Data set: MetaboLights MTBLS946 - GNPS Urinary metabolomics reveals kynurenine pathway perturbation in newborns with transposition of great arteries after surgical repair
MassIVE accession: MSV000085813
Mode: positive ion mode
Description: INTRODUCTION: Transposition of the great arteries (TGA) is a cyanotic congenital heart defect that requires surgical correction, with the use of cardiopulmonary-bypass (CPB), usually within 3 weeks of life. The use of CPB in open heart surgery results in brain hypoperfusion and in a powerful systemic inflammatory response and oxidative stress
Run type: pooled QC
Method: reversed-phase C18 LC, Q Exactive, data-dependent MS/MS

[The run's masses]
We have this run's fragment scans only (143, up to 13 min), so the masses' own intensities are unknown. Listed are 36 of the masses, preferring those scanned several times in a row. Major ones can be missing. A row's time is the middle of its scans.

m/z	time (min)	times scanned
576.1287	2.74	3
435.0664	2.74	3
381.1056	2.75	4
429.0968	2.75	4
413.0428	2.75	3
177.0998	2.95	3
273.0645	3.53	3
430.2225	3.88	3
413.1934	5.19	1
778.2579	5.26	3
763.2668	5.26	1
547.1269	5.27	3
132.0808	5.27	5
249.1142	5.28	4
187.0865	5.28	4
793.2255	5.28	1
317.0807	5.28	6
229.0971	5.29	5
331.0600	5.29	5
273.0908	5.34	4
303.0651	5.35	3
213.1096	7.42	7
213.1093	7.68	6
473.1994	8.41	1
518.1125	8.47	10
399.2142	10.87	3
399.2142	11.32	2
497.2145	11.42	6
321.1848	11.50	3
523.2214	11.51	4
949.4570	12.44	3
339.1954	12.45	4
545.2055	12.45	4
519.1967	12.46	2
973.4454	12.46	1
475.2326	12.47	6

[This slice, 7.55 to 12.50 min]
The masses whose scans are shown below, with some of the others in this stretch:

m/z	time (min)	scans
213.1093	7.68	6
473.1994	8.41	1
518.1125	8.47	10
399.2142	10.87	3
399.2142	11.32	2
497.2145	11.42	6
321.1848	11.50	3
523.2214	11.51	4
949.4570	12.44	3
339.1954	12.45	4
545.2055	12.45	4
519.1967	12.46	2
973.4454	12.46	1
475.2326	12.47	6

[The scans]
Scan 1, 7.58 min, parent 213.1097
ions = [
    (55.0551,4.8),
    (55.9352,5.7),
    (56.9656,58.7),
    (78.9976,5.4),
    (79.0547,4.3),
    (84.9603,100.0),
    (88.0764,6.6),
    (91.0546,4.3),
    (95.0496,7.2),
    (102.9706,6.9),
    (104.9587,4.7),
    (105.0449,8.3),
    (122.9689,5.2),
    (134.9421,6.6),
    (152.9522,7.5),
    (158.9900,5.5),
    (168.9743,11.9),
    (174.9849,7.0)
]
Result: Tentative composition C9H18NaO4+. This spectrum alone may not be enough to confirm it. Some main peaks are unassigned, so the spectrum may be mixed.

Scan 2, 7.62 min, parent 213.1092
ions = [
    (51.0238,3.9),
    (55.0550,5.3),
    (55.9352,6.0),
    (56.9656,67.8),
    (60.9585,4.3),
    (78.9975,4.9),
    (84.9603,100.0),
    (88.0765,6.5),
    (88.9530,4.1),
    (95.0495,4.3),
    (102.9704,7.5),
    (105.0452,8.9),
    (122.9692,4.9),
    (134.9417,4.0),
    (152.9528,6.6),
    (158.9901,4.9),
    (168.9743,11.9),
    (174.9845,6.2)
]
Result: Tentative composition C9H18NaO4+. This spectrum alone may not be enough to confirm it. Some main peaks are unassigned, so the spectrum may be mixed.

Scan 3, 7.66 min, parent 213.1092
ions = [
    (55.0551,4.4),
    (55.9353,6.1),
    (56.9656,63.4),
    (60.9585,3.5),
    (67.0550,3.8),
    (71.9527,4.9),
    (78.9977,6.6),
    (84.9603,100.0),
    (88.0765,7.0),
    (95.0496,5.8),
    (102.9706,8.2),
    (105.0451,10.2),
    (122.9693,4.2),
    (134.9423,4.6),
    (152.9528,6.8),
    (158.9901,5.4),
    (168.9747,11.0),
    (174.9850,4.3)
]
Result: Tentative composition C9H18NaO4+. This spectrum alone may not be enough to confirm it. Some main peaks are unassigned, so the spectrum may be mixed.

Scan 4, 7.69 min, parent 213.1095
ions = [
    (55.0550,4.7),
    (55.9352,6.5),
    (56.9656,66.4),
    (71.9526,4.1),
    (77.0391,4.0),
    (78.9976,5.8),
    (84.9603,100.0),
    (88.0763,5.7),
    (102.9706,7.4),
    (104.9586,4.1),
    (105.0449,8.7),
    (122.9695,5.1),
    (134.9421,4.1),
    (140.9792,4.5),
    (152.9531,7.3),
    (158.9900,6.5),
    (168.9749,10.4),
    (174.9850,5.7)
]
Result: Tentative composition C9H18NaO4+. This spectrum alone may not be enough to confirm it. Some main peaks are unassigned, so the spectrum may be mixed.

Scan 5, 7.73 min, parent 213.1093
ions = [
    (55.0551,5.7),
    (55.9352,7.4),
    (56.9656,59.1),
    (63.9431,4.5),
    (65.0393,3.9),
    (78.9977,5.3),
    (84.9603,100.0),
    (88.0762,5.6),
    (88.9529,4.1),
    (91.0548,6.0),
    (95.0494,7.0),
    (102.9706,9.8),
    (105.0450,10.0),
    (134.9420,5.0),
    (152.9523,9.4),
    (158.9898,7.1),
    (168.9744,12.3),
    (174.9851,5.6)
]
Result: Tentative composition C9H18NaO4+. This spectrum alone may not be enough to confirm it. Some main peaks are unassigned, so the spectrum may be mixed.

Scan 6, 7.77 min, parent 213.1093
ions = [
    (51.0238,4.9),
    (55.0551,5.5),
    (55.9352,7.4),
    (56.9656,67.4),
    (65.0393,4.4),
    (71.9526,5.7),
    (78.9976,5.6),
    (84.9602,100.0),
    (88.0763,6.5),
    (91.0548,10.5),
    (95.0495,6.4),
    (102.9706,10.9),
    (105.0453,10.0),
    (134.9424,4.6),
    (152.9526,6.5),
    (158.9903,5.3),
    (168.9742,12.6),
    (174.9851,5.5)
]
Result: Tentative composition C9H18NaO4+. This spectrum alone may not be enough to confirm it. Some main peaks are unassigned, so the spectrum may be mixed.

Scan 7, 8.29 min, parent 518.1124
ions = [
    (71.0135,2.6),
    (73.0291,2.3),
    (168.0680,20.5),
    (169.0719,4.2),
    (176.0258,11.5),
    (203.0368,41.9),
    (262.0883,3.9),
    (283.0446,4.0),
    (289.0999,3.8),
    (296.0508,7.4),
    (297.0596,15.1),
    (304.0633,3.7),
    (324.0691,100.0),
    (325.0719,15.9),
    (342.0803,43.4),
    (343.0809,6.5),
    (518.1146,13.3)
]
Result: [M+H]+ of C24H21ClFN3O7; a weak lead is 1-hydroxymidazolam beta-glucuronide, O=C(O)C1OC(OCc2ncc3n2-c2ccc(Cl)cc2C(c2ccccc2F)=NC3)C(O)C(O)C1O or something close to it. Class: Benzodiazepines.
Assigned peaks: 168.0680 C11H8N2+• | 203.0368 C11H8ClN2+ | 296.0508 C11H10N3O7+ | 297.0596 C17H11ClFN2+ | 324.0691 C18H12ClFN3+ | 342.0803 C18H14ClFN3O+ | 518.1146 C24H22ClFN3O7+ precursor

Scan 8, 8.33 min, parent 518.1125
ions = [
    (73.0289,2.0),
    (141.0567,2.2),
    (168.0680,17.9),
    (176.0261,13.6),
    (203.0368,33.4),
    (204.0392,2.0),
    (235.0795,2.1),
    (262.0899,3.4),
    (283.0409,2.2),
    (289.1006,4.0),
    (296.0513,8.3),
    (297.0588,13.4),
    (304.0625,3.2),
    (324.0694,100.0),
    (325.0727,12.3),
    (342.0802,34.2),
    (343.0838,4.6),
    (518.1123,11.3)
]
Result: [M+H]+ of C24H21ClFN3O7; a weak lead is 1-hydroxymidazolam beta-glucuronide, O=C(O)C1OC(OCc2ncc3n2-c2ccc(Cl)cc2C(c2ccccc2F)=NC3)C(O)C(O)C1O or something close to it.
Assigned peaks: 168.0680 C11H8N2+• | 203.0368 C11H8ClN2+ | 296.0513 C11H10N3O7+ | 297.0588 C17H11ClFN2+ | 324.0694 C18H12ClFN3+ | 342.0802 C18H14ClFN3O+ | 518.1123 C24H22ClFN3O7+ precursor

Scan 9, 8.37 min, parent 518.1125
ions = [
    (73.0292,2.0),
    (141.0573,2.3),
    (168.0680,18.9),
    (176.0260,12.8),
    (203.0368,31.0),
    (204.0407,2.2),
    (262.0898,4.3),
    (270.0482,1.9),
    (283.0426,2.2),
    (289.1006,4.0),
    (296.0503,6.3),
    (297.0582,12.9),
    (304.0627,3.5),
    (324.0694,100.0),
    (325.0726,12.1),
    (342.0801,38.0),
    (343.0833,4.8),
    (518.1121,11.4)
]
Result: [M+H]+ of C24H21ClFN3O7; a weak lead is 1-hydroxymidazolam beta-glucuronide, O=C(O)C1OC(OCc2ncc3n2-c2ccc(Cl)cc2C(c2ccccc2F)=NC3)C(O)C(O)C1O or something close to it.
Assigned peaks: 168.0680 C11H8N2+• | 203.0368 C11H8ClN2+ | 297.0582 C17H11ClFN2+ | 324.0694 C18H12ClFN3+ | 342.0801 C18H14ClFN3O+ | 518.1121 C24H22ClFN3O7+ precursor

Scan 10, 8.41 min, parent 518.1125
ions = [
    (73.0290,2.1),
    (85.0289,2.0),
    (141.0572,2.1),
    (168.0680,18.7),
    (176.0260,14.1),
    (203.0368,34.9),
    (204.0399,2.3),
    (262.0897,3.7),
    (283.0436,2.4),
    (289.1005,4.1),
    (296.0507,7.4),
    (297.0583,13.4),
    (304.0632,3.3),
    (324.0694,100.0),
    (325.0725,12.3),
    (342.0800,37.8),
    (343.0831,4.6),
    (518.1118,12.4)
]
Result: [M+H]+ of C24H21ClFN3O7; a weak lead is 1-hydroxymidazolam beta-glucuronide, O=C(O)C1OC(OCc2ncc3n2-c2ccc(Cl)cc2C(c2ccccc2F)=NC3)C(O)C(O)C1O or something close to it.
Assigned peaks: 168.0680 C11H8N2+• | 203.0368 C11H8ClN2+ | 296.0507 C11H10N3O7+ | 297.0583 C17H11ClFN2+ | 324.0694 C18H12ClFN3+ | 342.0800 C18H14ClFN3O+ | 518.1118 C24H22ClFN3O7+ precursor

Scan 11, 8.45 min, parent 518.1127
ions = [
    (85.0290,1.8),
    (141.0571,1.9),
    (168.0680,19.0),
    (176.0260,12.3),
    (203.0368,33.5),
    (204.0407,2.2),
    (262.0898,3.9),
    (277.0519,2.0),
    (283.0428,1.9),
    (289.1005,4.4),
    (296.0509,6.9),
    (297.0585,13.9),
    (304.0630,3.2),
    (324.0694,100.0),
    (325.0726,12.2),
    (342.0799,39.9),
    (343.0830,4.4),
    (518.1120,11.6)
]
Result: [M+H]+ of C24H21ClFN3O7; a weak lead is 1-hydroxymidazolam beta-glucuronide, O=C(O)C1OC(OCc2ncc3n2-c2ccc(Cl)cc2C(c2ccccc2F)=NC3)C(O)C(O)C1O or something close to it.
Assigned peaks: 168.0680 C11H8N2+• | 203.0368 C11H8ClN2+ | 296.0509 C11H10N3O7+ | 297.0585 C17H11ClFN2+ | 324.0694 C18H12ClFN3+ | 342.0799 C18H14ClFN3O+ | 518.1120 C24H22ClFN3O7+ precursor

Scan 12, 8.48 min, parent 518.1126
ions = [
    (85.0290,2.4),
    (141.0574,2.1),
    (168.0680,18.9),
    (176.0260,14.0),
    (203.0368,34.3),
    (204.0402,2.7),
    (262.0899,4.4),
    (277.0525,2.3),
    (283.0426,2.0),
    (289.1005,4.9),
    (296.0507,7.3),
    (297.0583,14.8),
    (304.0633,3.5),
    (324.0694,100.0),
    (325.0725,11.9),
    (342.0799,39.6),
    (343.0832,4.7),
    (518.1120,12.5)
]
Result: [M+H]+ of C24H21ClFN3O7; a weak lead is 1-hydroxymidazolam beta-glucuronide, O=C(O)C1OC(OCc2ncc3n2-c2ccc(Cl)cc2C(c2ccccc2F)=NC3)C(O)C(O)C1O or something close to it.
Assigned peaks: 168.0680 C11H8N2+• | 203.0368 C11H8ClN2+ | 296.0507 C11H10N3O7+ | 297.0583 C17H11ClFN2+ | 324.0694 C18H12ClFN3+ | 342.0799 C18H14ClFN3O+ | 518.1120 C24H22ClFN3O7+ precursor

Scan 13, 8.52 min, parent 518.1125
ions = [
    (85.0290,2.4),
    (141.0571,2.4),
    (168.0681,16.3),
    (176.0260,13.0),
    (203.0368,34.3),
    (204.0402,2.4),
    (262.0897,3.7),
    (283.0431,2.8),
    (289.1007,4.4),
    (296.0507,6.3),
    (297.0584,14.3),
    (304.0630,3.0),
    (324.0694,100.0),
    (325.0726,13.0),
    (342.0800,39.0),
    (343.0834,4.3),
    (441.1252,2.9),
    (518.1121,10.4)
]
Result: [M+H]+ of C24H21ClFN3O7; a weak lead is 1-hydroxymidazolam beta-glucuronide, O=C(O)C1OC(OCc2ncc3n2-c2ccc(Cl)cc2C(c2ccccc2F)=NC3)C(O)C(O)C1O or something close to it. Class: Benzodiazepines.
Assigned peaks: 168.0681 C11H8N2+• | 203.0368 C11H8ClN2+ | 296.0507 C11H10N3O7+ | 297.0584 C17H11ClFN2+ | 324.0694 C18H12ClFN3+ | 342.0800 C18H14ClFN3O+ | 518.1121 C24H22ClFN3O7+ precursor

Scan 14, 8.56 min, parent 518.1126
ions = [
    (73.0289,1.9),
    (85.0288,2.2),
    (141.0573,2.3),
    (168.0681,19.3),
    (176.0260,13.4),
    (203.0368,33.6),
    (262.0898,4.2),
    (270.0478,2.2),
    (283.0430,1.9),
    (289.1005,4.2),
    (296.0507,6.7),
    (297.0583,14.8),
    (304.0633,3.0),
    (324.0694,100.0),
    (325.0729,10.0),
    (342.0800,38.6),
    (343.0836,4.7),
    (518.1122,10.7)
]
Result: [M+H]+ of C24H21ClFN3O7; a weak lead is 1-hydroxymidazolam beta-glucuronide, O=C(O)C1OC(OCc2ncc3n2-c2ccc(Cl)cc2C(c2ccccc2F)=NC3)C(O)C(O)C1O or something close to it.
Assigned peaks: 168.0681 C11H8N2+• | 203.0368 C11H8ClN2+ | 296.0507 C11H10N3O7+ | 297.0583 C17H11ClFN2+ | 324.0694 C18H12ClFN3+ | 342.0800 C18H14ClFN3O+ | 518.1122 C24H22ClFN3O7+ precursor

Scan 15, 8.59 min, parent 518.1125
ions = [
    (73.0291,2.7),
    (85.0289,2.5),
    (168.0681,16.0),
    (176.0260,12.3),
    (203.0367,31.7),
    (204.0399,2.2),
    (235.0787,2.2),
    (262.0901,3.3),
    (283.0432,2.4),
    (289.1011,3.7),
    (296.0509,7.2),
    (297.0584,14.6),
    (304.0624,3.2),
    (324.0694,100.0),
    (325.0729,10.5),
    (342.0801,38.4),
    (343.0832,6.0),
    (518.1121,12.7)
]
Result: [M+H]+ of C24H21ClFN3O7; a weak lead is 1-hydroxymidazolam beta-glucuronide, O=C(O)C1OC(OCc2ncc3n2-c2ccc(Cl)cc2C(c2ccccc2F)=NC3)C(O)C(O)C1O or something close to it.
Assigned peaks: 168.0681 C11H8N2+• | 203.0367 C11H8ClN2+ | 296.0509 C11H10N3O7+ | 297.0584 C17H11ClFN2+ | 324.0694 C18H12ClFN3+ | 342.0801 C18H14ClFN3O+ | 518.1121 C24H22ClFN3O7+ precursor

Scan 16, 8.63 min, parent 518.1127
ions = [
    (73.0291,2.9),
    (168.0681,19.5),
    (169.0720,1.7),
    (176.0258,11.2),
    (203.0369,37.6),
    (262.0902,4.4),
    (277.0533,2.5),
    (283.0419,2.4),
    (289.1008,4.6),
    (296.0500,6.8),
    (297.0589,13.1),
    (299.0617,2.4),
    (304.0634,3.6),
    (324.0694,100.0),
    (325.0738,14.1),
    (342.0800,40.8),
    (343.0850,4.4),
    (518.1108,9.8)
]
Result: [M+H]+ of C24H21ClFN3O7; a weak lead is 1-hydroxymidazolam beta-glucuronide, O=C(O)C1OC(OCc2ncc3n2-c2ccc(Cl)cc2C(c2ccccc2F)=NC3)C(O)C(O)C1O or something close to it.
Assigned peaks: 168.0681 C11H8N2+• | 203.0369 C11H8ClN2+ | 297.0589 C17H11ClFN2+ | 324.0694 C18H12ClFN3+ | 342.0800 C18H14ClFN3O+ | 518.1108 C24H22ClFN3O7+ precursor

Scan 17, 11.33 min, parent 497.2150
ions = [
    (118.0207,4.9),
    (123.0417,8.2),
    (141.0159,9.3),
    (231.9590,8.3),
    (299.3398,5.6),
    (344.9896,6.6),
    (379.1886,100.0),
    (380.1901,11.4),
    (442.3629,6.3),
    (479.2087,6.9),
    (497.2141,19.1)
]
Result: [M+Na]+ of C26H34O8; a weak lead is Methylprednisolone hemisuccinate, CC1CC2C(C(O)CC3(C)C2CCC3(O)C(=O)COC(=O)CCC(=O)O)C2(C)C=CC(=O)C=C12 or something close to it.
Assigned peaks: 123.0417 C5H8NaO2+ | 141.0159 C4H6NaO4+ | 379.1886 C22H28NaO4+ | 497.2141 C26H34NaO8+ precursor
Candidates for C26H34O8 [M+Na]+, with the chance of each: Methylprednisolone hemisuccinate, CC1CC2C(C(O)CC3(C)C2CCC3(O)C(=O)COC(=O)CCC(=O)O)C2(C)C=CC(=O)C=C12, p=35% | CC1CC2C(C(O)CC3(C)C2CCC3(OC(=O)CCC(=O)O)C(=O)CO)C2(C)C=CC(=O)C=C12, p=24% | CC1CC2C(C(OC(=O)CCC(=O)O)CC3(C)C2CCC3(O)C(=O)CO)C2(C)C=CC(=O)C=C12, p=10% | CC1=CC(=O)C=C2CCC3C(C(O)CC4(C)C3CCC4(O)C(=O)COC(=O)CCC(=O)O)C12C, p=6% | other, p=25%

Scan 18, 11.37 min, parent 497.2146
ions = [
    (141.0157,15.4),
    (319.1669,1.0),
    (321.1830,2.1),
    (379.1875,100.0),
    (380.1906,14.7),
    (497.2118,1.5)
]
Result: [M+Na]+ of C26H34O8; a weak lead is Methylprednisolone hemisuccinate, CC1CC2C(C(O)CC3(C)C2CCC3(O)C(=O)COC(=O)CCC(=O)O)C2(C)C=CC(=O)C=C12 or something close to it.
Assigned peaks: 141.0157 C4H6NaO4+ | 379.1875 C22H28NaO4+ | 497.2118 C26H34NaO8+ precursor
Candidates for C26H34O8 [M+Na]+, with the chance of each: Methylprednisolone hemisuccinate, CC1CC2C(C(O)CC3(C)C2CCC3(O)C(=O)COC(=O)CCC(=O)O)C2(C)C=CC(=O)C=C12, p=36% | CC1CC2C(C(O)CC3(C)C2CCC3(OC(=O)CCC(=O)O)C(=O)CO)C2(C)C=CC(=O)C=C12, p=24% | CC1CC2C(C(OC(=O)CCC(=O)O)CC3(C)C2CCC3(O)C(=O)CO)C2(C)C=CC(=O)C=C12, p=10% | CC1=CC(=O)C=C2CCC3C(C(O)CC4(C)C3CCC4(O)C(=O)COC(=O)CCC(=O)O)C12C, p=6% | other, p=24%

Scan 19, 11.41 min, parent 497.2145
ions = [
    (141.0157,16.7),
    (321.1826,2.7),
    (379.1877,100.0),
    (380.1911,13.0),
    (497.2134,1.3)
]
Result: [M+Na]+ of C26H34O8; a weak lead is Methylprednisolone hemisuccinate, CC1CC2C(C(O)CC3(C)C2CCC3(O)C(=O)COC(=O)CCC(=O)O)C2(C)C=CC(=O)C=C12 or something close to it. Class: Steroids and steroid derivatives.
Assigned peaks: 141.0157 C4H6NaO4+ | 379.1877 C22H28NaO4+ | 497.2134 C26H34NaO8+ precursor
Candidates for C26H34O8 [M+Na]+, with the chance of each: Methylprednisolone hemisuccinate, CC1CC2C(C(O)CC3(C)C2CCC3(O)C(=O)COC(=O)CCC(=O)O)C2(C)C=CC(=O)C=C12, p=36% | CC1CC2C(C(O)CC3(C)C2CCC3(OC(=O)CCC(=O)O)C(=O)CO)C2(C)C=CC(=O)C=C12, p=24% | CC1CC2C(C(OC(=O)CCC(=O)O)CC3(C)C2CCC3(O)C(=O)CO)C2(C)C=CC(=O)C=C12, p=10% | CC1=CC(=O)C=C2CCC3C(C(O)CC4(C)C3CCC4(O)C(=O)COC(=O)CCC(=O)O)C12C, p=6% | other, p=24%

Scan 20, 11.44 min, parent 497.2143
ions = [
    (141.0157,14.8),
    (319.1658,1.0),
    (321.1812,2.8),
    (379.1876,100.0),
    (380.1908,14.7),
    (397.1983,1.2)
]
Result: [M+Na]+ of C26H34O8; a weak lead is Methylprednisolone hemisuccinate, CC1CC2C(C(O)CC3(C)C2CCC3(O)C(=O)COC(=O)CCC(=O)O)C2(C)C=CC(=O)C=C12 or something close to it. Class: Steroids and steroid derivatives.
Assigned peaks: 141.0157 C4H6NaO4+ | 379.1876 C22H28NaO4+
Candidates for C26H34O8 [M+Na]+, with the chance of each: Methylprednisolone hemisuccinate, CC1CC2C(C(O)CC3(C)C2CCC3(O)C(=O)COC(=O)CCC(=O)O)C2(C)C=CC(=O)C=C12, p=36% | CC1CC2C(C(O)CC3(C)C2CCC3(OC(=O)CCC(=O)O)C(=O)CO)C2(C)C=CC(=O)C=C12, p=24% | CC1CC2C(C(OC(=O)CCC(=O)O)CC3(C)C2CCC3(O)C(=O)CO)C2(C)C=CC(=O)C=C12, p=10% | CC1=CC(=O)C=C2CCC3C(C(O)CC4(C)C3CCC4(O)C(=O)COC(=O)CCC(=O)O)C12C, p=6% | other, p=24%

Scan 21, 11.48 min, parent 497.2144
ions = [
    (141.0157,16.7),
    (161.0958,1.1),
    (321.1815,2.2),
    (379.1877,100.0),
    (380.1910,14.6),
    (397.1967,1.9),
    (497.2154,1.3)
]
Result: [M+Na]+ of C26H34O8; a weak lead is Methylprednisolone hemisuccinate, CC1CC2C(C(O)CC3(C)C2CCC3(O)C(=O)COC(=O)CCC(=O)O)C2(C)C=CC(=O)C=C12 or something close to it. Class: Steroids and steroid derivatives.
Assigned peaks: 141.0157 C4H6NaO4+ | 379.1877 C22H28NaO4+ | 497.2154 C26H34NaO8+ precursor
Candidates for C26H34O8 [M+Na]+, with the chance of each: Methylprednisolone hemisuccinate, CC1CC2C(C(O)CC3(C)C2CCC3(O)C(=O)COC(=O)CCC(=O)O)C2(C)C=CC(=O)C=C12, p=36% | CC1CC2C(C(O)CC3(C)C2CCC3(OC(=O)CCC(=O)O)C(=O)CO)C2(C)C=CC(=O)C=C12, p=24% | CC1CC2C(C(OC(=O)CCC(=O)O)CC3(C)C2CCC3(O)C(=O)CO)C2(C)C=CC(=O)C=C12, p=10% | CC1=CC(=O)C=C2CCC3C(C(O)CC4(C)C3CCC4(O)C(=O)COC(=O)CCC(=O)O)C12C, p=6% | other, p=24%

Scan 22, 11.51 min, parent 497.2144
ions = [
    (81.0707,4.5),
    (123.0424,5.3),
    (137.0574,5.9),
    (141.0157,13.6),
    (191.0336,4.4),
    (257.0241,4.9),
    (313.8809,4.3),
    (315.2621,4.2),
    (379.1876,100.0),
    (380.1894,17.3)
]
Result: [M+Na]+ of C26H34O8; a weak lead is Methylprednisolone hemisuccinate, CC1CC2C(C(O)CC3(C)C2CCC3(O)C(=O)COC(=O)CCC(=O)O)C2(C)C=CC(=O)C=C12 or something close to it.
Assigned peaks: 81.0707 C6H9+ | 123.0424 C5H8NaO2+ | 137.0574 C6H10NaO2+ | 141.0157 C4H6NaO4+ | 191.0336 C10H7O4+ | 379.1876 C22H28NaO4+
Candidates for C26H34O8 [M+Na]+, with the chance of each: Methylprednisolone hemisuccinate, CC1CC2C(C(O)CC3(C)C2CCC3(O)C(=O)COC(=O)CCC(=O)O)C2(C)C=CC(=O)C=C12, p=36% | CC1CC2C(C(O)CC3(C)C2CCC3(OC(=O)CCC(=O)O)C(=O)CO)C2(C)C=CC(=O)C=C12, p=24% | CC1CC2C(C(OC(=O)CCC(=O)O)CC3(C)C2CCC3(O)C(=O)CO)C2(C)C=CC(=O)C=C12, p=10% | CC1=CC(=O)C=C2CCC3C(C(O)CC4(C)C3CCC4(O)C(=O)COC(=O)CCC(=O)O)C12C, p=6% | other, p=24%

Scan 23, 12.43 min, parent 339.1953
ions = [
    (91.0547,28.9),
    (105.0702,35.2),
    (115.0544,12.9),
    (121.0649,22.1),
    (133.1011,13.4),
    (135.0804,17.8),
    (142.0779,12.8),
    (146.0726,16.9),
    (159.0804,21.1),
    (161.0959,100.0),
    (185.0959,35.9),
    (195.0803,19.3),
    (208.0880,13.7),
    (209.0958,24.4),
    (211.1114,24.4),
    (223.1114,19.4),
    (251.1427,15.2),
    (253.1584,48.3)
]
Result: Tentative composition C22H27O3+.
Assigned peaks: 91.0547 C7H7+ | 105.0702 C8H9+ | 115.0544 C9H7+ | 121.0649 C8H9O+ | 133.1011 C10H13+ | 135.0804 C9H11O+ | 142.0779 C11H10+• | 146.0726 C10H10O+• | 159.0804 C11H11O+ | 161.0959 C11H13O+ | 185.0959 C13H13O+ | 195.0803 C14H11O+ | 208.0880 C15H12O+• | 209.0958 C15H13O+ | 211.1114 C15H15O+ | 223.1114 C16H15O+ | 251.1427 C18H19O+ (loss of C4H8O2) | 253.1584 C18H21O+ (loss of C4H6O2)

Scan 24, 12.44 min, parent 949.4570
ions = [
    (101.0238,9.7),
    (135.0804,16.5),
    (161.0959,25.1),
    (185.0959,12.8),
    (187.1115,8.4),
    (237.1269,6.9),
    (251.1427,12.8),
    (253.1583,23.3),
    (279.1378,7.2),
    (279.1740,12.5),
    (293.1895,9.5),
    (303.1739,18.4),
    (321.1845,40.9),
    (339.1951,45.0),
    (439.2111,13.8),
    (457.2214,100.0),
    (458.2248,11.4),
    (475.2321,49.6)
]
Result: Tentative composition C52H69O16+. Another ion of the same compound would help confirm this.
Assigned peaks: 101.0238 C4H5O3+ | 135.0804 C9H11O+ | 161.0959 C11H13O+ | 185.0959 C13H13O+ | 187.1115 C13H15O+ | 237.1269 C17H17O+ | 251.1427 C18H19O+ | 253.1583 C18H21O+ | 279.1378 C19H19O2+ | 279.1740 C20H23O+ | 293.1895 C21H25O+ | 303.1739 C22H23O+ | 321.1845 C22H25O2+ | 339.1951 C22H27O3+ | 439.2111 C26H31O6+ | 457.2214 C26H33O7+ | 475.2321 C26H35O8+

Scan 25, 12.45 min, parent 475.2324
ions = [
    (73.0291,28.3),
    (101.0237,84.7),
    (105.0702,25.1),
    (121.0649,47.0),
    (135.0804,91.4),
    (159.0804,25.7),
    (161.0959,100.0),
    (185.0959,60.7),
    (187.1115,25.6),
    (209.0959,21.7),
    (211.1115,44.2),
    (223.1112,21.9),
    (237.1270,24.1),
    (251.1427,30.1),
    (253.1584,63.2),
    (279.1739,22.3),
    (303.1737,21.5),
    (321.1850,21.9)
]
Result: [M+H]+ of C26H34O8; best candidate, uncertain: Methylprednisolone hemisuccinate, CC1CC2C(C(O)CC3(C)C2CCC3(O)C(=O)COC(=O)CCC(=O)O)C2(C)C=CC(=O)C=C12.
Assigned peaks: 73.0291 C3H5O2+ | 101.0237 C4H5O3+ | 105.0702 C8H9+ | 121.0649 C8H9O+ | 135.0804 C9H11O+ | 159.0804 C11H11O+ | 161.0959 C11H13O+ | 185.0959 C13H13O+ | 187.1115 C13H15O+ | 209.0959 C15H13O+ | 211.1115 C15H15O+ | 223.1112 C16H15O+ | 237.1270 C17H17O+ | 251.1427 C18H19O+ | 253.1584 C18H21O+ | 279.1739 C20H23O+ | 321.1850 C22H25O2+
Candidates for C26H34O8 [M+H]+, with the chance of each: Methylprednisolone hemisuccinate, CC1CC2C(C(O)CC3(C)C2CCC3(O)C(=O)COC(=O)CCC(=O)O)C2(C)C=CC(=O)C=C12, p=53% | CC1CC2C(C(OC(=O)CCC(=O)O)CC3(C)C2CCC3(O)C(=O)CO)C2(C)C=CC(=O)C=C12, p=10% | CC1CC2C(C(O)CC3(C)C2CCC3(OC(=O)CCC(=O)O)C(=O)CO)C2(C)C=CC(=O)C=C12, p=9% | CC1=CC(=O)C=C2CCC3C(C(O)CC4(C)C3CCC4(O)C(=O)COC(=O)CCC(=O)O)C12C, p=4% | other, p=24%

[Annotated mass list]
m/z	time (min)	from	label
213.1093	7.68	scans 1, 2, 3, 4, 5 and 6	tentatively C9H18NaO4+ (the spectrum may be mixed)
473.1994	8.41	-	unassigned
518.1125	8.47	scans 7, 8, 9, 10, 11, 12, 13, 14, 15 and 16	tentatively 1-hydroxymidazolam beta-glucuronide or an isomer, C24H21ClFN3O7 [M+H]+
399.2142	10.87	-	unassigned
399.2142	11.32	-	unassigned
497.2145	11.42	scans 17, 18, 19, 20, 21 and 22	tentatively Methylprednisolone hemisuccinate or an isomer, C26H34O8 [M+Na]+
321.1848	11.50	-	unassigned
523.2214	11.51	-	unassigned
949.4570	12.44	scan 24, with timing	probably [2M+H]+ of the molecule that gives 475.2326 (tentatively Methylprednisolone hemisuccinate)
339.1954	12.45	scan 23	tentatively C22H27O3+
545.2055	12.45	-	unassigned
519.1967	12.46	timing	probably [M+2Na-H]+ of the molecule that gives 475.2326 (tentatively Methylprednisolone hemisuccinate)
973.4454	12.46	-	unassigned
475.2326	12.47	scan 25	tentatively Methylprednisolone hemisuccinate, C26H34O8 [M+H]+

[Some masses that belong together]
- At 12.47 min, 3 masses probably come from one molecule, tentatively Methylprednisolone hemisuccinate (C26H34O8): 475.2326 [M+H]+, 519.1967 [M+2Na-H]+ and 949.4570 [2M+H]+.